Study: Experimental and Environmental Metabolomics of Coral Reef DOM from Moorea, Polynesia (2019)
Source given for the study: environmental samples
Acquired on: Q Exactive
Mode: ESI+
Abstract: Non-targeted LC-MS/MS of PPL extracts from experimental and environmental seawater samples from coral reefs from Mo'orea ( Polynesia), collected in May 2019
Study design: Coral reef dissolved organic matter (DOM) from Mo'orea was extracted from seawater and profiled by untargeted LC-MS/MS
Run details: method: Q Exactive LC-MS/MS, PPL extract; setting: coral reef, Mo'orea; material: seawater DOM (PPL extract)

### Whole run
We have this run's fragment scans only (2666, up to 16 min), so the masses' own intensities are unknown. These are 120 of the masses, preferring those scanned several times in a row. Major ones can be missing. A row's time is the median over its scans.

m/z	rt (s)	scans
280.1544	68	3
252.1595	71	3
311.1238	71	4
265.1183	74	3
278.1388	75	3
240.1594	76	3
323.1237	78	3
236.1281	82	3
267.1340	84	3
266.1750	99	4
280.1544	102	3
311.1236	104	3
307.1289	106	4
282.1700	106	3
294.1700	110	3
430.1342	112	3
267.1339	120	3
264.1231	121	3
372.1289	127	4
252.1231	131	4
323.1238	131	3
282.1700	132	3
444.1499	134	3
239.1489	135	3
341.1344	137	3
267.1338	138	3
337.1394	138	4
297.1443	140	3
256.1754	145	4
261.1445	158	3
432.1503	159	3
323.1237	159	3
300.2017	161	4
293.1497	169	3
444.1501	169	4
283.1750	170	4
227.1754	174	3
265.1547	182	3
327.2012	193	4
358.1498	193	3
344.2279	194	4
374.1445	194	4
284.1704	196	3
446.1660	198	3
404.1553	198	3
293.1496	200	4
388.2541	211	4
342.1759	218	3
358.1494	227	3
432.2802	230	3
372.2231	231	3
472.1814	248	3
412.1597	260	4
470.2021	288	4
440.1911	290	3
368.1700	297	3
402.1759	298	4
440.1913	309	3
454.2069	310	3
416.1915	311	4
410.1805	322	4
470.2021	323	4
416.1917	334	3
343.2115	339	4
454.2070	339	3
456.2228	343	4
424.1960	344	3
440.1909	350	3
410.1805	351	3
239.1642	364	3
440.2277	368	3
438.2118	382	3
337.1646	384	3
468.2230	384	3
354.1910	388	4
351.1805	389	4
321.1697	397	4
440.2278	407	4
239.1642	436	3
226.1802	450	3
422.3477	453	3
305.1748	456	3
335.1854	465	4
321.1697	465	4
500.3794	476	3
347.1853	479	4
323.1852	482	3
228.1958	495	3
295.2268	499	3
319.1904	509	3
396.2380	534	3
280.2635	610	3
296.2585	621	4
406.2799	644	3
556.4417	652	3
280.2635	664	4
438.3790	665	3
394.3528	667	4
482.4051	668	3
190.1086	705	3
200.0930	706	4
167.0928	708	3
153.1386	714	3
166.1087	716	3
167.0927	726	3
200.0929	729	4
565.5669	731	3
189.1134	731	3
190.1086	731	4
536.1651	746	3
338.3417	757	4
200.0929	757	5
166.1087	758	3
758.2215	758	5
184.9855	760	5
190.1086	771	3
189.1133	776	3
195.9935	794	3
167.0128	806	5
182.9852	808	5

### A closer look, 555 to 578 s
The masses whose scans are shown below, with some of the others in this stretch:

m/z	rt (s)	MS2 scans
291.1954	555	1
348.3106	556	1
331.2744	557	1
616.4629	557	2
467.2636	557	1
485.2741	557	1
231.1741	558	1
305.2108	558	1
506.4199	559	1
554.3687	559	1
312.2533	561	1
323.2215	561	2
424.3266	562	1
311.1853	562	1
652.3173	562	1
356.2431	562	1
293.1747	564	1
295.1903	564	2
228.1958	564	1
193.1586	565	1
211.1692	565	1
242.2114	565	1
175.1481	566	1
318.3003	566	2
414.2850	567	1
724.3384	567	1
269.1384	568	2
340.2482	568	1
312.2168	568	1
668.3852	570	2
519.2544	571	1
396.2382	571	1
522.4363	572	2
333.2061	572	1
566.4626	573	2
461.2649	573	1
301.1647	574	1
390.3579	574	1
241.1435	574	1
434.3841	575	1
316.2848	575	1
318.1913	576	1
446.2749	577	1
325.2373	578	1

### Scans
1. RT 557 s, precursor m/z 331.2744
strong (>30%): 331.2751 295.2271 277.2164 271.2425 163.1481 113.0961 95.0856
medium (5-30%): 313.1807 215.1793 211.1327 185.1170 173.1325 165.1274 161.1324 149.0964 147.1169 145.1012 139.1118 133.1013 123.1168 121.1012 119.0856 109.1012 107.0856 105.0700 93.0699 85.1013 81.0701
Best ion formula, uncertain: C21H35N2O+. This ion alone may not settle the call.
Peaks: 81.0701 C6H9+; 85.1013 C6H13+; 93.0699 C7H9+; 95.0856 C7H11+; 105.0700 C8H9+; 107.0856 C8H11+; 109.1012 C8H13+; 113.0961 C7H13O+; 119.0856 C9H11+; 121.1012 C9H13+; 123.1168 C9H15+; 133.1013 C10H13+; 139.1118 C9H15O+; 145.1012 C11H13+; 147.1169 C11H15+; 149.0964 C10H13O+; 161.1324 C12H17+; 163.1481 C12H19+; 165.1274 C11H17O+; 173.1325 C13H17+; 215.1793 C16H23+; 271.2425 C20H31+ loss of CH4N2O; 331.2751 C21H35N2O+ (precursor)

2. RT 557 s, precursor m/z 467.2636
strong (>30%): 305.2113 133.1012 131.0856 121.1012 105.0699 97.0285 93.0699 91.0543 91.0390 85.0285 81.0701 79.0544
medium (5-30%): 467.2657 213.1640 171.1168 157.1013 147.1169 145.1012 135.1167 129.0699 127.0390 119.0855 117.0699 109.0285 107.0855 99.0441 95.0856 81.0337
Probably MGMG 16:4, C25H40O9, as [M+H-H2O]+.
Peaks: 79.0544 C6H7+; 81.0337 C5H5O+; 81.0701 C6H9+; 85.0285 C4H5O2+; 91.0390 C3H7O3+; 91.0543 C7H7+; 93.0699 C7H9+; 95.0856 C7H11+; 97.0285 C5H5O2+; 99.0441 C5H7O2+; 105.0699 C8H9+; 107.0855 C8H11+; 109.0285 C6H5O2+; 117.0699 C9H9+; 119.0855 C9H11+; 121.1012 C9H13+; 127.0390 C6H7O3+; 129.0699 C10H9+; 131.0856 C10H11+; 133.1012 C10H13+; 135.1167 C10H15+; 145.1012 C11H13+; 147.1169 C11H15+; 157.1013 C12H13+; 171.1168 C13H15+; 213.1640 C16H21+; 305.2113 C19H29O3+; 467.2657 C25H39O8+ (precursor)

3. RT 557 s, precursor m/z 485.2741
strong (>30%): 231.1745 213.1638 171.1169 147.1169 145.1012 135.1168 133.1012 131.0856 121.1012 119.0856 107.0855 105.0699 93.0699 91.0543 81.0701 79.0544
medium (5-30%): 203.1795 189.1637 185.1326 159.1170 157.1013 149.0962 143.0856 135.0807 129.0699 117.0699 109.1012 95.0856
Appears at about the same time as scan 2, and together they fit one molecule, C25H40O9, as [M+H-H2O]+ there and [M+H]+ here. Tentatively the lipid MGMG 16:4 (C25H40O9, [M+H]+).
Peaks: 79.0544 C6H7+; 81.0701 C6H9+; 91.0543 C7H7+; 93.0699 C7H9+; 95.0856 C7H11+; 105.0699 C8H9+; 107.0855 C8H11+; 109.1012 C8H13+; 117.0699 C9H9+; 119.0856 C9H11+; 121.1012 C9H13+; 129.0699 C10H9+; 131.0856 C10H11+; 133.1012 C10H13+; 135.0807 C9H11O+; 135.1168 C10H15+; 143.0856 C11H11+; 145.1012 C11H13+; 147.1169 C11H15+; 149.0962 C10H13O+; 157.1013 C12H13+; 159.1170 C12H15+; 171.1169 C13H15+; 185.1326 C14H17+; 189.1637 C14H21+; 203.1795 C15H23+; 213.1638 C16H21+; 231.1745 C16H23O+

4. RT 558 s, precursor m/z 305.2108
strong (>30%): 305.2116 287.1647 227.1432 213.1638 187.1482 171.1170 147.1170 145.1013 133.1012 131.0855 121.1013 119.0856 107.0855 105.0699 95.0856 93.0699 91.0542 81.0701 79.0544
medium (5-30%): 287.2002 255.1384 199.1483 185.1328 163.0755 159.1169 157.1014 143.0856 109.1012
The ion is C19H29O3+.
Peaks: 79.0544 C6H7+; 81.0701 C6H9+; 91.0542 C7H7+; 93.0699 C7H9+; 95.0856 C7H11+; 105.0699 C8H9+; 107.0855 C8H11+; 109.1012 C8H13+; 119.0856 C9H11+; 121.1013 C9H13+; 131.0855 C10H11+; 133.1012 C10H13+; 143.0856 C11H11+; 145.1013 C11H13+; 147.1170 C11H15+; 157.1014 C12H13+; 159.1169 C12H15+; 163.0755 C10H11O2+; 171.1170 C13H15+; 185.1328 C14H17+; 187.1482 C14H19+; 199.1483 C15H19+; 213.1638 C16H21+ loss of C3H8O3; 227.1432 C16H19O+; 287.2002 C19H27O2+ loss of H2O; 305.2116 C19H29O3+ (precursor)

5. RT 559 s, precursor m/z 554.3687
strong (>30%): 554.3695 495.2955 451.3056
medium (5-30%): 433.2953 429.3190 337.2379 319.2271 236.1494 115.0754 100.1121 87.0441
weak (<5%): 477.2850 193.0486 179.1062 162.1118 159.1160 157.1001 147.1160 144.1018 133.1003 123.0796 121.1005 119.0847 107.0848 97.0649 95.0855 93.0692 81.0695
Precursor loses C3H9N to 495.2955. Ranked ion formulas (unconfirmed): C30H52NO8+ 0.71. Assuming C30H52NO8+: fragment formulas: 495.2955 C27H43O8+, 451.3056 C26H43O6+, 433.2953 C26H41O5+, 337.2379 C20H33O4+, 319.2271 C20H31O3+, 236.1494 C10H22NO5+, 115.0754 C6H11O2+, 100.1121 C6H14N+, 87.0441 C4H7O2+.

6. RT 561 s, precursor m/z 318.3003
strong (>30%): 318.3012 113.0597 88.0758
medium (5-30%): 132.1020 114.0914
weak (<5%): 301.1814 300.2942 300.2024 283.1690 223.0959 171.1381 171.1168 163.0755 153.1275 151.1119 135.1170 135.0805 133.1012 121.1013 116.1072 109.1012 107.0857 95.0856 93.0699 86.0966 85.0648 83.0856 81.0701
Likely formula C18H39NO3 ([M+H]+, ion C18H40NO3+). Likely class: Organooxygen compounds.
Peaks: 88.0758 C4H10NO+; 113.0597 C6H9O2+; 114.0914 C6H12NO+; 132.1020 C6H14NO2+; 318.3012 C18H40NO3+ (precursor)

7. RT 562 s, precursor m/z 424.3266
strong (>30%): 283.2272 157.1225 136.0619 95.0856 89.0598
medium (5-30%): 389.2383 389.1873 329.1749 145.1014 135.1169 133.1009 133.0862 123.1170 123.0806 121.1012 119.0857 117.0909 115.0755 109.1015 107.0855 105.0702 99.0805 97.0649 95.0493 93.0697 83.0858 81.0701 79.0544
Likely formula C21H42O7 ([M+NH4]+, ion C21H46NO7+). Likely class: Organooxygen compounds. A better scan would help confirm this.
Possible structures for C21H42O7 [M+NH4]+ (probability): C=CCOCC(C)OCC(C)OCC(C)OCC(C)OCC(C)OCC(C)O 0.26; C=CCOCCCOCCCOCCCOCCCOCCCOCCCO (in silico) 0.03; other 0.71
Peaks: 79.0544 C6H7+; 81.0701 C6H9+; 83.0858 C6H11+; 89.0598 C4H9O2+; 93.0697 C7H9+; 95.0493 C6H7O+; 95.0856 C7H11+; 97.0649 C6H9O+; 99.0805 C6H11O+; 105.0702 C8H9+; 107.0855 C8H11+; 109.1015 C8H13+; 115.0755 C6H11O2+; 117.0909 C6H13O2+; 119.0857 C9H11+; 121.1012 C9H13+; 123.0806 C8H11O+; 123.1170 C9H15+; 133.0862 C6H13O3+; 133.1009 C10H13+; 135.1169 C10H15+; 145.1014 C11H13+; 157.1225 C9H17O2+

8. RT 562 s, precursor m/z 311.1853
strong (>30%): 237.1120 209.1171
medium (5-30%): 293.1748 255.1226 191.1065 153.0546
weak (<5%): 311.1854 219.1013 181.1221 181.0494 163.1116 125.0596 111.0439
Best ion formula, uncertain: C17H27O5+.
Peaks: 111.0439 C6H7O2+; 153.0546 C8H9O3+; 181.0494 C9H9O4+; 191.1065 C12H15O2+; 209.1171 C12H17O3+; 237.1120 C13H17O4+ loss of C4H10O; 255.1226 C13H19O5+ loss of C4H8; 293.1748 C17H25O4+ loss of H2O; 311.1854 C17H27O5+ (precursor)

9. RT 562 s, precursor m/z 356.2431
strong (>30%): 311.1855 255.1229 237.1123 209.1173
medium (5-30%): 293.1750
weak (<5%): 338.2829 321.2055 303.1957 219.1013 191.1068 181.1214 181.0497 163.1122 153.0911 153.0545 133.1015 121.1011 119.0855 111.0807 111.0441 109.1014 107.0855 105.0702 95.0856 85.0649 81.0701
Likely formula C19H30O5 ([M+NH4]+, ion C19H34NO5+).
Peaks: 209.1173 C12H17O3+; 255.1229 C13H19O5+; 293.1750 C17H25O4+; 311.1855 C17H27O5+ loss of C2H7N

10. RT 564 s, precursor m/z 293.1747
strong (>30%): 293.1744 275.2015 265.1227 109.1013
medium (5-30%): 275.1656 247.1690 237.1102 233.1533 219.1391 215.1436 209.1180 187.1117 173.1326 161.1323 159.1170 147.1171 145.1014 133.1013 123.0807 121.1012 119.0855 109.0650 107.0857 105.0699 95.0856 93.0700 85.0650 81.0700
The ion is C17H25O4+.
Peaks: 81.0700 C6H9+; 85.0650 C5H9O+; 93.0700 C7H9+; 95.0856 C7H11+; 105.0699 C8H9+; 107.0857 C8H11+; 109.0650 C7H9O+; 109.1013 C8H13+; 119.0855 C9H11+; 121.1012 C9H13+; 123.0807 C8H11O+; 133.1013 C10H13+; 145.1014 C11H13+; 147.1171 C11H15+; 159.1170 C12H15+; 161.1323 C12H17+; 173.1326 C13H17+; 187.1117 C13H15O+; 209.1180 C12H17O3+ loss of C5H8O; 215.1436 C15H19O+ loss of C2H6O3; 233.1533 C15H21O2+ loss of C2H4O2; 247.1690 C16H23O2+ loss of CH2O2; 293.1744 C17H25O4+ (precursor)

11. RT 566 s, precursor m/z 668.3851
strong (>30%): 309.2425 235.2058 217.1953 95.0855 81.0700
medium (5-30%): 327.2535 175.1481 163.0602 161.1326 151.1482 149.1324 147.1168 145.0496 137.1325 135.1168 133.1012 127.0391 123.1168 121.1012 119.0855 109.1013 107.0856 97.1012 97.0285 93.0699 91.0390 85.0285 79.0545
Best ion formula, uncertain: C31H58NO14+.
Peaks: 79.0545 C6H7+; 81.0700 C6H9+; 85.0285 C4H5O2+; 91.0390 C3H7O3+; 93.0699 C7H9+; 95.0855 C7H11+; 97.0285 C5H5O2+; 97.1012 C7H13+; 107.0856 C8H11+; 109.1013 C8H13+; 119.0855 C9H11+; 121.1012 C9H13+; 123.1168 C9H15+; 127.0391 C6H7O3+; 133.1012 C10H13+; 135.1168 C10H15+; 137.1325 C10H17+; 145.0496 C6H9O4+; 147.1168 C11H15+; 149.1324 C11H17+; 151.1482 C11H19+; 161.1326 C12H17+; 163.0602 C6H11O5+; 175.1481 C13H19+; 217.1953 C16H25+; 235.2058 C16H27O+; 309.2425 C19H33O3+; 327.2535 C19H35O4+

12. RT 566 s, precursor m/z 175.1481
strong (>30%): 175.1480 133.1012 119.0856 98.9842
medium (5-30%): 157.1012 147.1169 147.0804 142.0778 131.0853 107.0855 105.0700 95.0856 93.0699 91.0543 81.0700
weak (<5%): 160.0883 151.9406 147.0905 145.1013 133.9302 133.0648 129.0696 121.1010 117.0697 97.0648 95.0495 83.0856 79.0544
The ion is C13H19+.
Possible structures for C13H20O [M+H-H2O]+ (probability): Ionone, CC(=O)C=CC1C(C)=CCCC1(C)C 0.10; 2,4,7-Tridecatrienal, CCCCCC=CCC=CC=CC=O 0.06; CCC=CC=CC=CC=CC(O)CC (in silico) 0.04; 6-prop-1-en-2-yl-2,3,4,4a,5,6,7,8-octahydronaphthalen-2-ol, C=C(C)C1CCC2=CC(O)CCC2C1 0.04; C=CC=CCC(O)C=CC=CCCC (in silico) 0.03; other 0.73
Peaks: 79.0544 C6H7+ loss of C7H12; 81.0700 C6H9+ loss of C7H10; 91.0543 C7H7+ loss of C6H12; 93.0699 C7H9+ loss of C6H10; 95.0856 C7H11+ loss of C6H8; 105.0700 C8H9+ loss of C5H10; 107.0855 C8H11+ loss of C5H8; 119.0856 C9H11+ loss of C4H8; 131.0853 C10H11+ loss of C3H8; 133.1012 C10H13+ loss of C3H6; 147.1169 C11H15+ loss of C2H4; 175.1480 C13H19+ (precursor)

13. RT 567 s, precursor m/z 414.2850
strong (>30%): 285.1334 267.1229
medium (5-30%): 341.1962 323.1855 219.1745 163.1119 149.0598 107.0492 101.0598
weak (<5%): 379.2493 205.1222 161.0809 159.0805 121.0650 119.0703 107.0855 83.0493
The ion is C22H40NO6+. Much of the strong signal is not assigned to this ion.

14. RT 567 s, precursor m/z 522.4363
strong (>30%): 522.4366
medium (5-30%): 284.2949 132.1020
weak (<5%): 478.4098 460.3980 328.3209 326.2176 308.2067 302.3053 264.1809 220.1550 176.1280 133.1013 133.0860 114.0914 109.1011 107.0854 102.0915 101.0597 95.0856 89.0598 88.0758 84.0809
Best ion formula, uncertain: C28H60NO7+. This ion alone may not settle the call.
Peaks: 84.0809 C5H10N+; 88.0758 C4H10NO+; 95.0856 C7H11+; 101.0597 C5H9O2+; 102.0915 C5H12NO+; 107.0854 C8H11+; 109.1011 C8H13+; 114.0914 C6H12NO+; 132.1020 C6H14NO2+; 133.1013 C10H13+; 176.1280 C8H18NO3+; 220.1550 C10H22NO4+; 264.1809 C12H26NO5+; 284.2949 C18H38NO+; 302.3053 C18H40NO2+; 308.2067 C14H30NO6+; 326.2176 C14H32NO7+; 328.3209 C20H42NO2+; 478.4098 C26H56NO6+ loss of C2H4O; 522.4366 C28H60NO7+ (precursor)

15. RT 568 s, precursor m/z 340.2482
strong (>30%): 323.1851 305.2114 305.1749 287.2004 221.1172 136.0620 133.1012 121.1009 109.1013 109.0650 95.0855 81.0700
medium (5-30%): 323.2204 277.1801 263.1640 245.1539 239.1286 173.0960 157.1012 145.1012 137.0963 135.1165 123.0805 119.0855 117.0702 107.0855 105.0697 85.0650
Best ion formula, uncertain: C19H34NO4+.
Peaks: 81.0700 C6H9+; 85.0650 C5H9O+; 95.0855 C7H11+; 105.0697 C8H9+; 107.0855 C8H11+; 109.0650 C7H9O+; 109.1013 C8H13+; 117.0702 C9H9+; 119.0855 C9H11+; 121.1009 C9H13+; 123.0805 C8H11O+; 133.1012 C10H13+; 135.1165 C10H15+; 137.0963 C9H13O+; 145.1012 C11H13+; 157.1012 C12H13+; 173.0960 C12H13O+; 239.1286 C13H19O4+; 245.1539 C16H21O2+; 263.1640 C16H23O3+; 277.1801 C17H25O3+; 287.2004 C19H27O2+ loss of 2 H2O + NH3; 305.2114 C19H29O3+ loss of H2O + NH3

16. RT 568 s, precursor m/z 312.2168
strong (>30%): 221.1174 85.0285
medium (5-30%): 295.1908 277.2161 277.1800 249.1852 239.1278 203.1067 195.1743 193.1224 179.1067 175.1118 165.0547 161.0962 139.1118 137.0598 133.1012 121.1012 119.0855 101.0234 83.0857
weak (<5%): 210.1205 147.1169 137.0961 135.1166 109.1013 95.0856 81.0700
Likely formula C17H26O4 ([M+NH4]+, ion C17H30NO4+).
Peaks: 83.0857 C6H11+; 85.0285 C4H5O2+; 95.0856 C7H11+; 101.0234 C4H5O3+; 119.0855 C9H11+; 121.1012 C9H13+; 133.1012 C10H13+; 137.0598 C8H9O2+; 137.0961 C9H13O+; 139.1118 C9H15O+; 161.0962 C11H13O+; 165.0547 C9H9O3+; 179.1067 C11H15O2+; 193.1224 C12H17O2+; 195.1743 C13H23O+; 239.1278 C13H19O4+ loss of C4H11N; 249.1852 C16H25O2+ loss of CH5NO2; 277.1800 C17H25O3+ loss of H2O + NH3; 295.1908 C17H27O4+ loss of NH3

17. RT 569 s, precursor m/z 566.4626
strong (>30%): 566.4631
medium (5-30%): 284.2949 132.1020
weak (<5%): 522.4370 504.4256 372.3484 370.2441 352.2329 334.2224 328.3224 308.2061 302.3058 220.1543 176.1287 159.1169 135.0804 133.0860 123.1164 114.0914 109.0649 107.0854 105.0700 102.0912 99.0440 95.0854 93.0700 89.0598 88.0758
Best ion formula, uncertain: C30H64NO8+. This ion alone may not settle the call.
Peaks: 88.0758 C4H10NO+; 93.0700 C7H9+; 95.0854 C7H11+; 99.0440 C5H7O2+; 102.0912 C5H12NO+; 105.0700 C8H9+; 107.0854 C8H11+; 109.0649 C7H9O+; 114.0914 C6H12NO+; 123.1164 C9H15+; 132.1020 C6H14NO2+; 135.0804 C9H11O+; 159.1169 C12H15+; 176.1287 C8H18NO3+; 220.1543 C10H22NO4+; 284.2949 C18H38NO+; 302.3058 C18H40NO2+; 308.2061 C14H30NO6+; 352.2329 C16H34NO7+; 370.2441 C16H36NO8+; 372.3484 C22H46NO3+; 504.4256 C28H58NO6+ loss of C2H6O2; 522.4370 C28H60NO7+ loss of C2H4O; 566.4631 C30H64NO8+ (precursor)

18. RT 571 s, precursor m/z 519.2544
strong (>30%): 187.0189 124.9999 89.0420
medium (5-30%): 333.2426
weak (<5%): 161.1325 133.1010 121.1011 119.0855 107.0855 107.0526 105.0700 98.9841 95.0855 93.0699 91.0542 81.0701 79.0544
Best ion formula, uncertain: C25H44O7PS+.
Peaks: 89.0420 C4H9S+; 124.9999 C2H6O4P+; 333.2426 C21H33O3+

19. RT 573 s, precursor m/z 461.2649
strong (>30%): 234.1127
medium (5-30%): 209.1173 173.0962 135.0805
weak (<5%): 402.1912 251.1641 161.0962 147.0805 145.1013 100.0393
Likely formula C25H33NO6 ([M+NH4]+, ion C25H37N2O6+). Likely class: Benzene and substituted derivatives.
Possible structures for C25H33NO6 [M+NH4]+ (probability): CC(C)OCC(O)COc1ccc(C(C)(C)c2ccc(OCC3CNC(=O)O3)cc2)cc1 (in silico) 0.20; other 0.80
Peaks: 135.0805 C9H11O+; 173.0962 C12H13O+; 209.1173 C12H17O3+; 234.1127 C13H16NO3+

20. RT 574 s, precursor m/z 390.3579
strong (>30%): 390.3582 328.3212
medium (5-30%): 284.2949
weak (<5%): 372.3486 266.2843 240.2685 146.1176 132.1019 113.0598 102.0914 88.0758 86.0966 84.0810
Best ion formula, uncertain: C22H48NO4+.
Possible structures for C22H47NO4 [M+H]+ (probability): CCCCCCCCCCCCCCN(CCOCCO)CCOCCO 0.26; other 0.74
Peaks: 88.0758 C4H10NO+; 102.0914 C5H12NO+; 132.1019 C6H14NO2+; 146.1176 C7H16NO2+; 284.2949 C18H38NO+; 328.3212 C20H42NO2+ loss of C2H6O2; 390.3582 C22H48NO4+ (precursor)

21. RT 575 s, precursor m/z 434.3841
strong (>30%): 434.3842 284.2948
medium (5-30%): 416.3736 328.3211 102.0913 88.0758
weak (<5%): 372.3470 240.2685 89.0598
Likely formula C24H51NO5 ([M+H]+, ion C24H52NO5+).
Peaks: 88.0758 C4H10NO+; 102.0913 C5H12NO+; 284.2948 C18H38NO+; 328.3211 C20H42NO2+; 416.3736 C24H50NO4+ loss of H2O; 434.3842 C24H52NO5+ (precursor)

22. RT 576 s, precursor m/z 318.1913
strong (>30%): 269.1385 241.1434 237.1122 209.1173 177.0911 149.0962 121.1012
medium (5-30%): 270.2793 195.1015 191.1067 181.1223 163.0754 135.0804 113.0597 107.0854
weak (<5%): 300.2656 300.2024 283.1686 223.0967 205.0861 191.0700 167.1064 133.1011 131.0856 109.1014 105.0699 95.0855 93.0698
Likely formula C15H24O6 ([M+NH4]+, ion C15H28NO6+).
Peaks: 95.0855 C7H11+; 107.0854 C8H11+; 113.0597 C6H9O2+; 121.1012 C9H13+; 131.0856 C10H11+; 135.0804 C9H11O+; 149.0962 C10H13O+; 163.0754 C10H11O2+; 181.1223 C11H17O2+; 191.1067 C12H15O2+; 205.0861 C12H13O3+; 209.1173 C12H17O3+; 237.1122 C13H17O4+; 241.1434 C13H21O4+ loss of C2H7NO2; 269.1385 C14H21O5+

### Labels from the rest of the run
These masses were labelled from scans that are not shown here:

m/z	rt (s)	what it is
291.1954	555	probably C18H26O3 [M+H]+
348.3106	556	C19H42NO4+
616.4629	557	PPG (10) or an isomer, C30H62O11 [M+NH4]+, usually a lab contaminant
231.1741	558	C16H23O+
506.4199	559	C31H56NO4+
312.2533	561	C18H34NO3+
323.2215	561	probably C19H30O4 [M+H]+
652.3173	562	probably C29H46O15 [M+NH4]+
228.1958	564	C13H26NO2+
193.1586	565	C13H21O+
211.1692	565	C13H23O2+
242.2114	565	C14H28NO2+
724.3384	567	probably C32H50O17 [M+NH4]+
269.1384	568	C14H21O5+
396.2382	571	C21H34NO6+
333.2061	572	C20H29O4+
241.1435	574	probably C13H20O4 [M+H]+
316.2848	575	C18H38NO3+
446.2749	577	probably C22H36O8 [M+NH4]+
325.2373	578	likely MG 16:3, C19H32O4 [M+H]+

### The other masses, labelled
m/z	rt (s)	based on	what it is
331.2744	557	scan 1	tentatively C21H35N2O+
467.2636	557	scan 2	likely MGMG 16:4, C25H40O9 [M+H-H2O]+
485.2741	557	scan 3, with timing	probably [M+H]+ of the molecule that gives 467.2636 (likely MGMG 16:4)
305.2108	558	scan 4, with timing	probably [M+H-H2O]+ of the molecule that gives 323.2215 (C19H30O4)
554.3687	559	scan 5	no label
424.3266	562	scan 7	probably C21H42O7 [M+NH4]+
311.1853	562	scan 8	tentatively C17H27O5+
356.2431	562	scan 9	probably C19H30O5 [M+NH4]+
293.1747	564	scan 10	C17H25O4+
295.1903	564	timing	probably [M+H]+ of the molecule that gives 312.2168 (C17H26O4)
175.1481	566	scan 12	C13H19+
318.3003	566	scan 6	probably C18H39NO3 [M+H]+
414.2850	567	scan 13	probably C22H40NO6+ (the spectrum may be mixed)
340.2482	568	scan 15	tentatively C19H34NO4+
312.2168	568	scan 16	probably C17H26O4 [M+NH4]+
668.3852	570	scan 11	tentatively C31H58NO14+
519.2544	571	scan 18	tentatively C25H44O7PS+
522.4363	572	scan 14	tentatively C28H60NO7+, in a PEG-type series, so probably a contaminant
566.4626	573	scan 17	tentatively C30H64NO8+, in a PEG-type series, so probably a contaminant
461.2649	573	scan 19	probably C25H33NO6 [M+NH4]+
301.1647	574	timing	probably [M+H]+ of the molecule that gives 318.1913 (C15H24O6)
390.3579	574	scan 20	tentatively C22H48NO4+, in a PEG-type series, so probably a contaminant
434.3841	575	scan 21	probably C24H51NO5 [M+H]+, in a PEG-type series, so probably a contaminant
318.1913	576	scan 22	probably C15H24O6 [M+NH4]+

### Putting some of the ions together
- At 557 s, 2 masses probably come from one molecule, likely MGMG 16:4 (C25H40O9): 467.2636 [M+H-H2O]+ and 485.2741 [M+H]+.
- At 561 s, 2 masses probably come from one molecule, C19H30O4: 323.2215 [M+H]+ and 305.2108 [M+H-H2O]+.
- At 568 s, 2 masses probably come from one molecule, C17H26O4: 312.2168 [M+NH4]+ and 295.1903 [M+H]+.
- At 576 s, 2 masses probably come from one molecule, C15H24O6: 318.1913 [M+NH4]+ and 301.1647 [M+H]+.